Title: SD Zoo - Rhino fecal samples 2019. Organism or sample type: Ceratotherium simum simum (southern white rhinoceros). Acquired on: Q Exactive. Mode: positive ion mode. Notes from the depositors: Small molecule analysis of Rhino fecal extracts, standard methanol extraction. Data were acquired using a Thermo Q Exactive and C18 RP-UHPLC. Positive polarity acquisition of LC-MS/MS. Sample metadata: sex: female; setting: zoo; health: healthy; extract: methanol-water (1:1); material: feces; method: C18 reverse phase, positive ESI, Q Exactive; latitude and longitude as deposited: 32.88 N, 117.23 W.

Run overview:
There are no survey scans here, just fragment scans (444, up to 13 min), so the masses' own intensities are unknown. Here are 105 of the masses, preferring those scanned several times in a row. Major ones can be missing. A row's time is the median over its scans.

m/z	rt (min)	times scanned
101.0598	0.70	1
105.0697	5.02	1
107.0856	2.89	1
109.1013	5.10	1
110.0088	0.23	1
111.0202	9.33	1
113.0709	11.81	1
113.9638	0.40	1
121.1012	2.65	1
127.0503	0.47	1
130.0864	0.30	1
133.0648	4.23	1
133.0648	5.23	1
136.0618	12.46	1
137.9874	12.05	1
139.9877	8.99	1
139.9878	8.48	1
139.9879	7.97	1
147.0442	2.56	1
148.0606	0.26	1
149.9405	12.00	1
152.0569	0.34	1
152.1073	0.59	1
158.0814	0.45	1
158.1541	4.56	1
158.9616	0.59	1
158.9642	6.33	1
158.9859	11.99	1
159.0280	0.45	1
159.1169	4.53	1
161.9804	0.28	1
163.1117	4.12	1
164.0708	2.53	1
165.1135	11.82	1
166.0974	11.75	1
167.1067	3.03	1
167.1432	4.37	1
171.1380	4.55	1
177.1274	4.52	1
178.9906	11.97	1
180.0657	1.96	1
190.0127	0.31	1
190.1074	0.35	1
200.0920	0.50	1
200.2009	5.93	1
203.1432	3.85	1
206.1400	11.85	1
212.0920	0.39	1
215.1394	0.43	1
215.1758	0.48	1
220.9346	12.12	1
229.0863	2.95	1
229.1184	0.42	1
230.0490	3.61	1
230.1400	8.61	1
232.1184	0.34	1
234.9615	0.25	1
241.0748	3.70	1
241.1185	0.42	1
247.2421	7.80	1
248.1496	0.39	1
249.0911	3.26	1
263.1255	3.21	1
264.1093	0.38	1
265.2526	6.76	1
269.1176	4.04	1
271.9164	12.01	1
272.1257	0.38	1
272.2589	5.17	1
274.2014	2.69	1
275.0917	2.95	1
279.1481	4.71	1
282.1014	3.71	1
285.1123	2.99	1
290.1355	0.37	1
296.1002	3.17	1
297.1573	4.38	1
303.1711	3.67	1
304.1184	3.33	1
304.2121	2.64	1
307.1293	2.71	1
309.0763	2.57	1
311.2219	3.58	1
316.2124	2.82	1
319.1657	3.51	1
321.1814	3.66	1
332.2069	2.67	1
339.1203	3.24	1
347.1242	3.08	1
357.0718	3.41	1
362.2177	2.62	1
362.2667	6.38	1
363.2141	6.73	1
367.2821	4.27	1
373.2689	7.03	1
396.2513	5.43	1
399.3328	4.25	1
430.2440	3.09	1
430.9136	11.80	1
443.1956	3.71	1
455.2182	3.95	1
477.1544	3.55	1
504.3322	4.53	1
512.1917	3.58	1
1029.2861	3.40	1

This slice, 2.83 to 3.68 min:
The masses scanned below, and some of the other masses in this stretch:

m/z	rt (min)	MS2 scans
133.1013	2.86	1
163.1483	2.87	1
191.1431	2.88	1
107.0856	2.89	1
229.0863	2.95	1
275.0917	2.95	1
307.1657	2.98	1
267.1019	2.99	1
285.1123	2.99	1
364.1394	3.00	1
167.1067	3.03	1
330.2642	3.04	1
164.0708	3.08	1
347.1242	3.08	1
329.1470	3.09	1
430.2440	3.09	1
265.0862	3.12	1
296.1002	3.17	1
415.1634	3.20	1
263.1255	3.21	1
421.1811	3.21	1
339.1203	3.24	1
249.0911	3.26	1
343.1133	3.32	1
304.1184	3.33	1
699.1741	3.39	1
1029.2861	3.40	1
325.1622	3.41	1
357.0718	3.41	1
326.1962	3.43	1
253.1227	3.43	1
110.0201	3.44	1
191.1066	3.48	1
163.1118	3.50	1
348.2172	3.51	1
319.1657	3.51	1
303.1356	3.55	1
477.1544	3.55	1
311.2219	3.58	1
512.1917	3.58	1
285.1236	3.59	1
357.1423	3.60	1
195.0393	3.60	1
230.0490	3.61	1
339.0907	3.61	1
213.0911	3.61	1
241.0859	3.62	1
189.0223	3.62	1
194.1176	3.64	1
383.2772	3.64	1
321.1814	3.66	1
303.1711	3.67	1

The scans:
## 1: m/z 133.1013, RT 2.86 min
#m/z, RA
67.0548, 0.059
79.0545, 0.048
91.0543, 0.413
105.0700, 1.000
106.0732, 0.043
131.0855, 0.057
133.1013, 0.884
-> Ion formula C10H13+; adduct and structure open.
Annotated peaks: 133.1013: C10H13+ precursor; 105.0700: C8H9+ loss of C2H4; 91.0543: C7H7+ loss of C3H6; 79.0545: C6H7+ loss of C4H6; 67.0548: C5H7+ loss of C5H6

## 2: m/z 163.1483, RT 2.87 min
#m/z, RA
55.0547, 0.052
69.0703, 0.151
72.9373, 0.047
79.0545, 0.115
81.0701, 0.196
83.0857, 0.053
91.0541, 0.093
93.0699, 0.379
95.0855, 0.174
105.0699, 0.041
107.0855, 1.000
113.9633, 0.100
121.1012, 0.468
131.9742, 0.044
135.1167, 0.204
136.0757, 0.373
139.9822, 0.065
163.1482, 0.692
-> Ion formula C12H19+; adduct and structure open.
Annotated peaks: 163.1482: C12H19+ precursor; 135.1167: C10H15+ loss of C2H4; 121.1012: C9H13+ loss of C3H6; 107.0855: C8H11+ loss of C4H8; 105.0699: C8H9+ loss of C4H10; 95.0855: C7H11+ loss of C5H8; 93.0699: C7H9+ loss of C5H10; 91.0541: C7H7+ loss of C5H12; 83.0857: C6H11+ loss of C6H8; 81.0701: C6H9+ loss of C6H10; 79.0545: C6H7+ loss of C6H12; 69.0703: C5H9+ loss of C7H10; 55.0547: C4H7+ loss of C8H12

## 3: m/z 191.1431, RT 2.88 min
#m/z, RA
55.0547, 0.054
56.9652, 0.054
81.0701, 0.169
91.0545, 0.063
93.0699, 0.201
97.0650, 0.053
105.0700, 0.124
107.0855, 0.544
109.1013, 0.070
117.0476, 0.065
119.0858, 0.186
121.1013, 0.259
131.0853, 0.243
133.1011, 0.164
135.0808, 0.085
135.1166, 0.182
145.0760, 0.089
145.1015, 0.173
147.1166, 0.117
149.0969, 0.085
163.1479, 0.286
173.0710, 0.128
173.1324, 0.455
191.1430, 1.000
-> Ion formula C13H19O+; adduct and structure open.
Annotated peaks: 191.1430: C13H19O+ precursor; 173.1324: C13H17+ loss of H2O; 163.1479: C12H19+ loss of CO; 149.0969: C10H13O+ loss of C3H6; 147.1166: C11H15+ loss of C2H4O; 145.1015: C11H13+ loss of C2H6O; 135.1166: C10H15+ loss of C3H4O; 135.0808: C9H11O+ loss of C4H8; 133.1011: C10H13+ loss of C3H6O; 131.0853: C10H11+ loss of C3H8O; 121.1013: C9H13+ loss of C4H6O; 119.0858: C9H11+ loss of C4H8O; 109.1013: C8H13+ loss of C5H6O; 107.0855: C8H11+ loss of C5H8O; 105.0700: C8H9+ loss of C5H10O; 97.0650: C6H9O+ loss of C7H10; 93.0699: C7H9+ loss of C6H10O; 91.0545: C7H7+ loss of C6H12O; 81.0701: C6H9+ loss of C7H10O; 55.0547: C4H7+ loss of C9H12O

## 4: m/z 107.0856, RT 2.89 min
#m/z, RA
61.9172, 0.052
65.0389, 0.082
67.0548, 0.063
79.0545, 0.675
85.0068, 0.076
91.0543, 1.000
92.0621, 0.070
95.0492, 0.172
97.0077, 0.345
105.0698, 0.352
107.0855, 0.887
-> Ion formula C8H11+; adduct and structure open.
Annotated peaks: 107.0855: C8H11+ precursor; 91.0543: C7H7+ loss of CH4; 79.0545: C6H7+ loss of C2H4; 67.0548: C5H7+ loss of C3H4; 65.0389: C5H5+ loss of C3H6
Ranked candidates for C8H12O [M+H-H2O]+: 2,5-dimethylcyclohexa-2,4-dien-1-ol, CC1=CC=C(C)C(O)C1 (7%); 1,5-dimethylcyclohexa-2,4-dien-1-ol, CC1=CC=CC(C)(O)C1 (6%); 1,4-dimethylcyclohexa-2,4-dien-1-ol, CC1=CCC(C)(O)C=C1 (5%); something else (82%)

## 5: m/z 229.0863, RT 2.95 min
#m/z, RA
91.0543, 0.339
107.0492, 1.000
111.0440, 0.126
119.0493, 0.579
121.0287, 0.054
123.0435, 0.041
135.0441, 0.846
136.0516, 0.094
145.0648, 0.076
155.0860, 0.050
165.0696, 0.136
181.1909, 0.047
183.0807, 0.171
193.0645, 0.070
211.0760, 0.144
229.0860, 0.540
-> Ion formula C14H13O3+; adduct and structure open.
Annotated peaks: 229.0860: C14H13O3+ precursor; 211.0760: C14H11O2+ loss of H2O; 193.0645: C14H9O+ loss of 2 H2O; 183.0807: C13H11O+ loss of CH2O2; 165.0696: C13H9+ loss of CH2O2 + H2O; 155.0860: C12H11+ loss of C2H2O3; 145.0648: C10H9O+ loss of C4H4O2; 135.0441: C8H7O2+ loss of C6H6O; 123.0435: C7H7O2+ loss of C7H6O; 121.0287: C7H5O2+ loss of C7H8O; 119.0493: C8H7O+ loss of C6H6O2; 111.0440: C6H7O2+ loss of C8H6O; 107.0492: C7H7O+ loss of C7H6O2; 91.0543: C7H7+ loss of C7H6O3

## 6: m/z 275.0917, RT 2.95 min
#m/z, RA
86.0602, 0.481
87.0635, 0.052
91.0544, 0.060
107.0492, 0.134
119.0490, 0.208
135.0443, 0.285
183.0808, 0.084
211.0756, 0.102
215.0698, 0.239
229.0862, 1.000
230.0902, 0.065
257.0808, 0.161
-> C15H15O5+; most likely C15H14O5 as [M+H]+. No structure assigned.
Annotated peaks: 257.0808: C15H13O4+ loss of H2O; 229.0862: C14H13O3+ loss of CH2O2; 215.0698: C13H11O3+ loss of C2H4O2; 211.0756: C14H11O2+ loss of CH2O2 + H2O; 183.0808: C13H11O+ loss of C2H4O4; 135.0443: C8H7O2+ loss of C7H8O3; 119.0490: C8H7O+ loss of C7H8O4; 107.0492: C7H7O+ loss of C8H8O4; 91.0544: C7H7+ loss of C8H8O5

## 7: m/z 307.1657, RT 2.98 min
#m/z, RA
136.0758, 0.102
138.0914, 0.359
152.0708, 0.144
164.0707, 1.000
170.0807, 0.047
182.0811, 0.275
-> Ion formula C16H23N2O4+; adduct and structure open.
Annotated peaks: 182.0811: C9H12NO3+ loss of C7H11NO; 170.0807: C8H12NO3+ loss of C8H11NO; 164.0707: C9H10NO2+ loss of C7H13NO2; 152.0708: C8H10NO2+ loss of C8H13NO2; 138.0914: C8H12NO+ loss of C8H11NO3; 136.0758: C8H10NO+ loss of C8H13NO3

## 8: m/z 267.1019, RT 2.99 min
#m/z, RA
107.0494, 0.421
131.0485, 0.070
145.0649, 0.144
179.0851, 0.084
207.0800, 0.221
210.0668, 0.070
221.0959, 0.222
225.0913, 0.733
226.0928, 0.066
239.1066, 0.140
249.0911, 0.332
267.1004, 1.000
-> Ion formula C17H15O3+; adduct and structure open.
Annotated peaks: 267.1004: C17H15O3+ precursor; 249.0911: C17H13O2+ loss of H2O; 239.1066: C16H15O2+ loss of CO; 225.0913: C15H13O2+ loss of C2H2O; 221.0959: C16H13O+ loss of CH2O2; 207.0800: C15H11O+ loss of C2H4O2; 179.0851: C14H11+ loss of C3H4O3; 145.0649: C10H9O+ loss of C7H6O2; 131.0485: C9H7O+ loss of C8H8O2; 107.0494: C7H7O+ loss of C10H8O2

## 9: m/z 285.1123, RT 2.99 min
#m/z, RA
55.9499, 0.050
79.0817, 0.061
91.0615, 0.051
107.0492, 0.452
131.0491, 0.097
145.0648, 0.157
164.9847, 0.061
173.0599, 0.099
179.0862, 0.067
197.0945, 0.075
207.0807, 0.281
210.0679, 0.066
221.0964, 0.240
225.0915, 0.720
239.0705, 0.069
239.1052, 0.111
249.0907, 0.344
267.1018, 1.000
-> Ion formula C17H17O4+; adduct and structure open.
Annotated peaks: 267.1018: C17H15O3+ loss of H2O; 249.0907: C17H13O2+ loss of 2 H2O; 239.0705: C15H11O3+ loss of C2H6O; 225.0915: C15H13O2+ loss of C2H4O2; 221.0964: C16H13O+ loss of CH2O2 + H2O; 207.0807: C15H11O+ loss of C2H6O3; 179.0862: C14H11+ loss of C3H6O4; 173.0599: C11H9O2+ loss of C6H8O2; 145.0648: C10H9O+ loss of C7H8O3; 131.0491: C9H7O+ loss of C8H10O3; 107.0492: C7H7O+ loss of C10H10O3

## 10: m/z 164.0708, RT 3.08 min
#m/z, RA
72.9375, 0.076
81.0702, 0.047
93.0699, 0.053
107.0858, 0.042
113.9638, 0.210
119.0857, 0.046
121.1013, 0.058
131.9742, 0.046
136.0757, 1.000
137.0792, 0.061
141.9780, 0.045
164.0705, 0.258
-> Ion formula C9H10NO2+; adduct and structure open.
Annotated peaks: 164.0705: C9H10NO2+ precursor; 136.0757: C8H10NO+ loss of CO; 93.0699: C7H9+ loss of C2HNO2; 81.0702: C6H9+ loss of C3HNO2
Ranked candidates for C9H11NO3 [M+H-H2O]+: Tyrosine, NC(Cc1ccc(O)cc1)C(=O)O (15%); 2-(2-imino-6-oxocyclohexylidene)propanoic acid, CC(C(=O)O)=C1C(=N)CCCC1=O (5%); CC(=O)c1c(CO)cnc(C)c1O (4%); 3-Hydroxyphenylalanine, NC(Cc1cccc(O)c1)C(=O)O (3%); something else (73%)

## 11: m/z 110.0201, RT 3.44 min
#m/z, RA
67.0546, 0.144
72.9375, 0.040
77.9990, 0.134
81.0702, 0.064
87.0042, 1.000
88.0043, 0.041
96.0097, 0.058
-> Unassigned.

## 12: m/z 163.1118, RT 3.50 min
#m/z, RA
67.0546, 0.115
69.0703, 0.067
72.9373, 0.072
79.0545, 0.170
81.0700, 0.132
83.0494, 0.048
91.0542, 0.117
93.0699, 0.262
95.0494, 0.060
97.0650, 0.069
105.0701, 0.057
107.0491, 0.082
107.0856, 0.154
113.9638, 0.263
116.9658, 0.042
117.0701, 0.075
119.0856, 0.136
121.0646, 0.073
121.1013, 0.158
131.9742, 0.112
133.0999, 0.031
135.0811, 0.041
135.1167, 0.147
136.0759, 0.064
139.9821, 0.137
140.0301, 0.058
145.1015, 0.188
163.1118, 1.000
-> Ion formula C11H15O+; adduct and structure open.
Annotated peaks: 163.1118: C11H15O+ precursor; 145.1015: C11H13+ loss of H2O; 135.1167: C10H15+ loss of CO; 135.0811: C9H11O+ loss of C2H4; 121.1013: C9H13+ loss of C2H2O; 121.0646: C8H9O+ loss of C3H6; 119.0856: C9H11+ loss of C2H4O; 117.0701: C9H9+ loss of C2H6O; 107.0856: C8H11+ loss of C3H4O; 107.0491: C7H7O+ loss of C4H8; 105.0701: C8H9+ loss of C3H6O; 97.0650: C6H9O+ loss of C5H6; 95.0494: C6H7O+ loss of C5H8; 93.0699: C7H9+ loss of C4H6O; 91.0542: C7H7+ loss of C4H8O; 83.0494: C5H7O+ loss of C6H8; 81.0700: C6H9+ loss of C5H6O; 79.0545: C6H7+ loss of C5H8O; 69.0703: C5H9+ loss of C6H6O; 67.0546: C5H7+ loss of C6H8O

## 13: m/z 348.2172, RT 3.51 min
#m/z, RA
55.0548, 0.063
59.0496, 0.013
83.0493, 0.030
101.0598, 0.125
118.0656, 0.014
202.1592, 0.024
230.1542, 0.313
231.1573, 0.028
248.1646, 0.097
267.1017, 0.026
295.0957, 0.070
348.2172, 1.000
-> Best ion formula, uncertain: C20H30NO4+.
Annotated peaks: 348.2172: C20H30NO4+ precursor; 248.1646: C15H22NO2+ loss of C5H8O2; 230.1542: C15H20NO+ loss of C5H10O3; 202.1592: C14H20N+ loss of C6H10O4; 118.0656: C8H8N+; 101.0598: C5H9O2+; 83.0493: C5H7O+; 59.0496: C3H7O+; 55.0548: C4H7+
Ranked candidates for C20H30NO4 [M]+: O=C(O)CCCCCCCC=Cc1cccc[n+]1CCCCC(=O)O (in silico) (13%); O=C(O)CCCCCCCC=Cc1ccc[n+](CCCCC(=O)O)c1 (in silico) (4%); something else (83%)

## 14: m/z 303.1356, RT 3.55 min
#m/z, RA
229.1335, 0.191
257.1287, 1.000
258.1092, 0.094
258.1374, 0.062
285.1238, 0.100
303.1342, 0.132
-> Best ion formula, uncertain: C19H20NaO2+. This ion alone may not settle the call.

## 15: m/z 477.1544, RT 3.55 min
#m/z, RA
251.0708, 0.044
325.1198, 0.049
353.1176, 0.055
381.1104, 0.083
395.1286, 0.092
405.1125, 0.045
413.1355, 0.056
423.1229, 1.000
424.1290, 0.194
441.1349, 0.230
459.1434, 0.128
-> C27H25O8+; most likely C27H24O8 as [M+H]+. No structure assigned.
Annotated peaks: 459.1434: C27H23O7+ loss of H2O; 441.1349: C27H21O6+ loss of 2 H2O; 423.1229: C27H19O5+ loss of 3 H2O; 405.1125: C27H17O4+; 395.1286: C26H19O4+; 353.1176: C24H17O3+ loss of C3H8O5; 251.0708: C16H11O3+

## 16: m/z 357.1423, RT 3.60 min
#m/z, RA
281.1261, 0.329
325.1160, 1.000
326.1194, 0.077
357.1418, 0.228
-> C17H22N2NaO5+; most likely C17H22N2O5 as [M+Na]+. No structure assigned. Likely class: Carboxylic acids and derivatives.
Annotated peaks: 357.1418: C17H22N2NaO5+ precursor; 325.1160: C16H18N2NaO4+ loss of CH4O; 281.1261: C15H18N2NaO2+ loss of C2H4O3

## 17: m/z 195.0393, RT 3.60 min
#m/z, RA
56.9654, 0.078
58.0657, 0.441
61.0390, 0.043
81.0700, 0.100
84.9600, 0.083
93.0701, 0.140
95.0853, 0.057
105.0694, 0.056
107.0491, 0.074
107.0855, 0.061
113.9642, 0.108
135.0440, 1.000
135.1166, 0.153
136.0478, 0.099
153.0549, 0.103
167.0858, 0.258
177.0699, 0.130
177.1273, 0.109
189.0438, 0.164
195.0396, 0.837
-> No annotation.

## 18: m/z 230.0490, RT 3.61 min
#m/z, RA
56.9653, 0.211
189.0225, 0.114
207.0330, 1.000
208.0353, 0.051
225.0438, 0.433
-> Reads as siloxane background ion.

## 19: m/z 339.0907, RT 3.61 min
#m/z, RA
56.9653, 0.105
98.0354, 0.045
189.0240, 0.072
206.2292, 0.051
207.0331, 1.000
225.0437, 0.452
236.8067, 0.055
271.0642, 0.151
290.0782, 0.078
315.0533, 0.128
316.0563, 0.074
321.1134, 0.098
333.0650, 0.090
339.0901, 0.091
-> Reads as siloxane background ion.

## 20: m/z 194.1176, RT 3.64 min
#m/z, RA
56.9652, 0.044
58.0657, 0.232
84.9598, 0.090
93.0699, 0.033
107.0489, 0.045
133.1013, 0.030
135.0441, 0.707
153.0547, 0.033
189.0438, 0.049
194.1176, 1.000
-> Tentatively (4-carboxyphenyl)methyl-trimethylazanium, C[N+](C)(C)Cc1ccc(C(=O)O)cc1 (C11H16NO2, [M]+).
Annotated peaks: 194.1176: C11H16NO2+ precursor; 135.0441: C8H7O2+ loss of C3H9N; 133.1013: C10H13+ loss of CH3NO2; 107.0489: C7H7O+ loss of C4H9NO; 93.0699: C7H9+ loss of C4H7NO2; 58.0657: C3H8N+ loss of C8H8O2
Ranked candidates for C11H16NO2 [M]+: (4-carboxyphenyl)methyl-trimethylazanium, C[N+](C)(C)Cc1ccc(C(=O)O)cc1 (56%); (3-carboxyphenyl)methyl-trimethylazanium, C[N+](C)(C)Cc1cccc(C(=O)O)c1 (6%); something else (38%)

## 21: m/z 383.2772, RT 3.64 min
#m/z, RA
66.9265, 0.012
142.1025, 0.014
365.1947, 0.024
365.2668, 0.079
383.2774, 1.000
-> Best ion formula, uncertain: C20H40NaO5+.
Annotated peaks: 383.2774: C20H40NaO5+ precursor; 365.2668: C20H38NaO4+ loss of H2O

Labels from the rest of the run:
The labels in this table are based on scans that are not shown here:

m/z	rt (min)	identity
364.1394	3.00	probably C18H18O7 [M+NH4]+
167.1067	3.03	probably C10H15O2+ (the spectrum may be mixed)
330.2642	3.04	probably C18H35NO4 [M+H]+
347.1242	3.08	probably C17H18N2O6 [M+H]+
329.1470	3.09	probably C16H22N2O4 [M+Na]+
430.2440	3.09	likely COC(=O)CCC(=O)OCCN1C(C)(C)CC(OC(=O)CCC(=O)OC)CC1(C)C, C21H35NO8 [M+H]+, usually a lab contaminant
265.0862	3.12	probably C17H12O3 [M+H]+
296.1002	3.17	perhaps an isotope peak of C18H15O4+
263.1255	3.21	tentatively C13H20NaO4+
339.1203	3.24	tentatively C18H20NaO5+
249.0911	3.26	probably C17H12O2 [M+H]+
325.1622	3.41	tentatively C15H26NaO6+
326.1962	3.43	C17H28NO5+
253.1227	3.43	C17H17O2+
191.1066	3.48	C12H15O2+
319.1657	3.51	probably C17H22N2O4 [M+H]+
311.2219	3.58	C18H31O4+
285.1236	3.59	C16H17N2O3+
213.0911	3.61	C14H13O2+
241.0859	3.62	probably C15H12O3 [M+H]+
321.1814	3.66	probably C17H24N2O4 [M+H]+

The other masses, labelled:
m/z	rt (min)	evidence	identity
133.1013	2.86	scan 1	C10H13+
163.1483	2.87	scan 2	C12H19+
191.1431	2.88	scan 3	C13H19O+
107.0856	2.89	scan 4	C8H11+
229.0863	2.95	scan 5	C14H13O3+
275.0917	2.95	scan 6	probably C15H14O5 [M+H]+
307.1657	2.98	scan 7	C16H23N2O4+
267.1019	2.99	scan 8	C17H15O3+
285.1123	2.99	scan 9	C17H17O4+
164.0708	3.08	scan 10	C9H10NO2+
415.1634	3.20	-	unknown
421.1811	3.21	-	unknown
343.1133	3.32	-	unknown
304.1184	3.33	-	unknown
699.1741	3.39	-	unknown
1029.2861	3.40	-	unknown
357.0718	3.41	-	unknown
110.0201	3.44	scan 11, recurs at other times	unknown (perhaps background, or a peak's tail)
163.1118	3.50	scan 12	C11H15O+
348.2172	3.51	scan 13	tentatively C20H30NO4+
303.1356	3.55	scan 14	tentatively C19H20NaO2+
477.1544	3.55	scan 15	probably C27H24O8 [M+H]+
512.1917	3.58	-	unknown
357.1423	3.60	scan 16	probably C17H22N2O5 [M+Na]+
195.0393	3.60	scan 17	unknown
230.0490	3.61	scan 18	probably a siloxane background ion
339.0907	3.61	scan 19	probably a siloxane background ion
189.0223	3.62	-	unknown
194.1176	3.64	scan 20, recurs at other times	tentatively (4-carboxyphenyl)methyl-trimethylazanium, C11H16NO2 [M]+, usually a lab contaminant (perhaps background, or a peak's tail)
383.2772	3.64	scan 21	tentatively C20H40NaO5+
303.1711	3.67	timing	probably [M+H-H2O]+ of the molecule that gives 321.1814 (C17H24N2O4)

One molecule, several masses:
- At 3.66 min, 2 masses probably come from one molecule, C17H24N2O4: 321.1814 [M+H]+ and 303.1711 [M+H-H2O]+.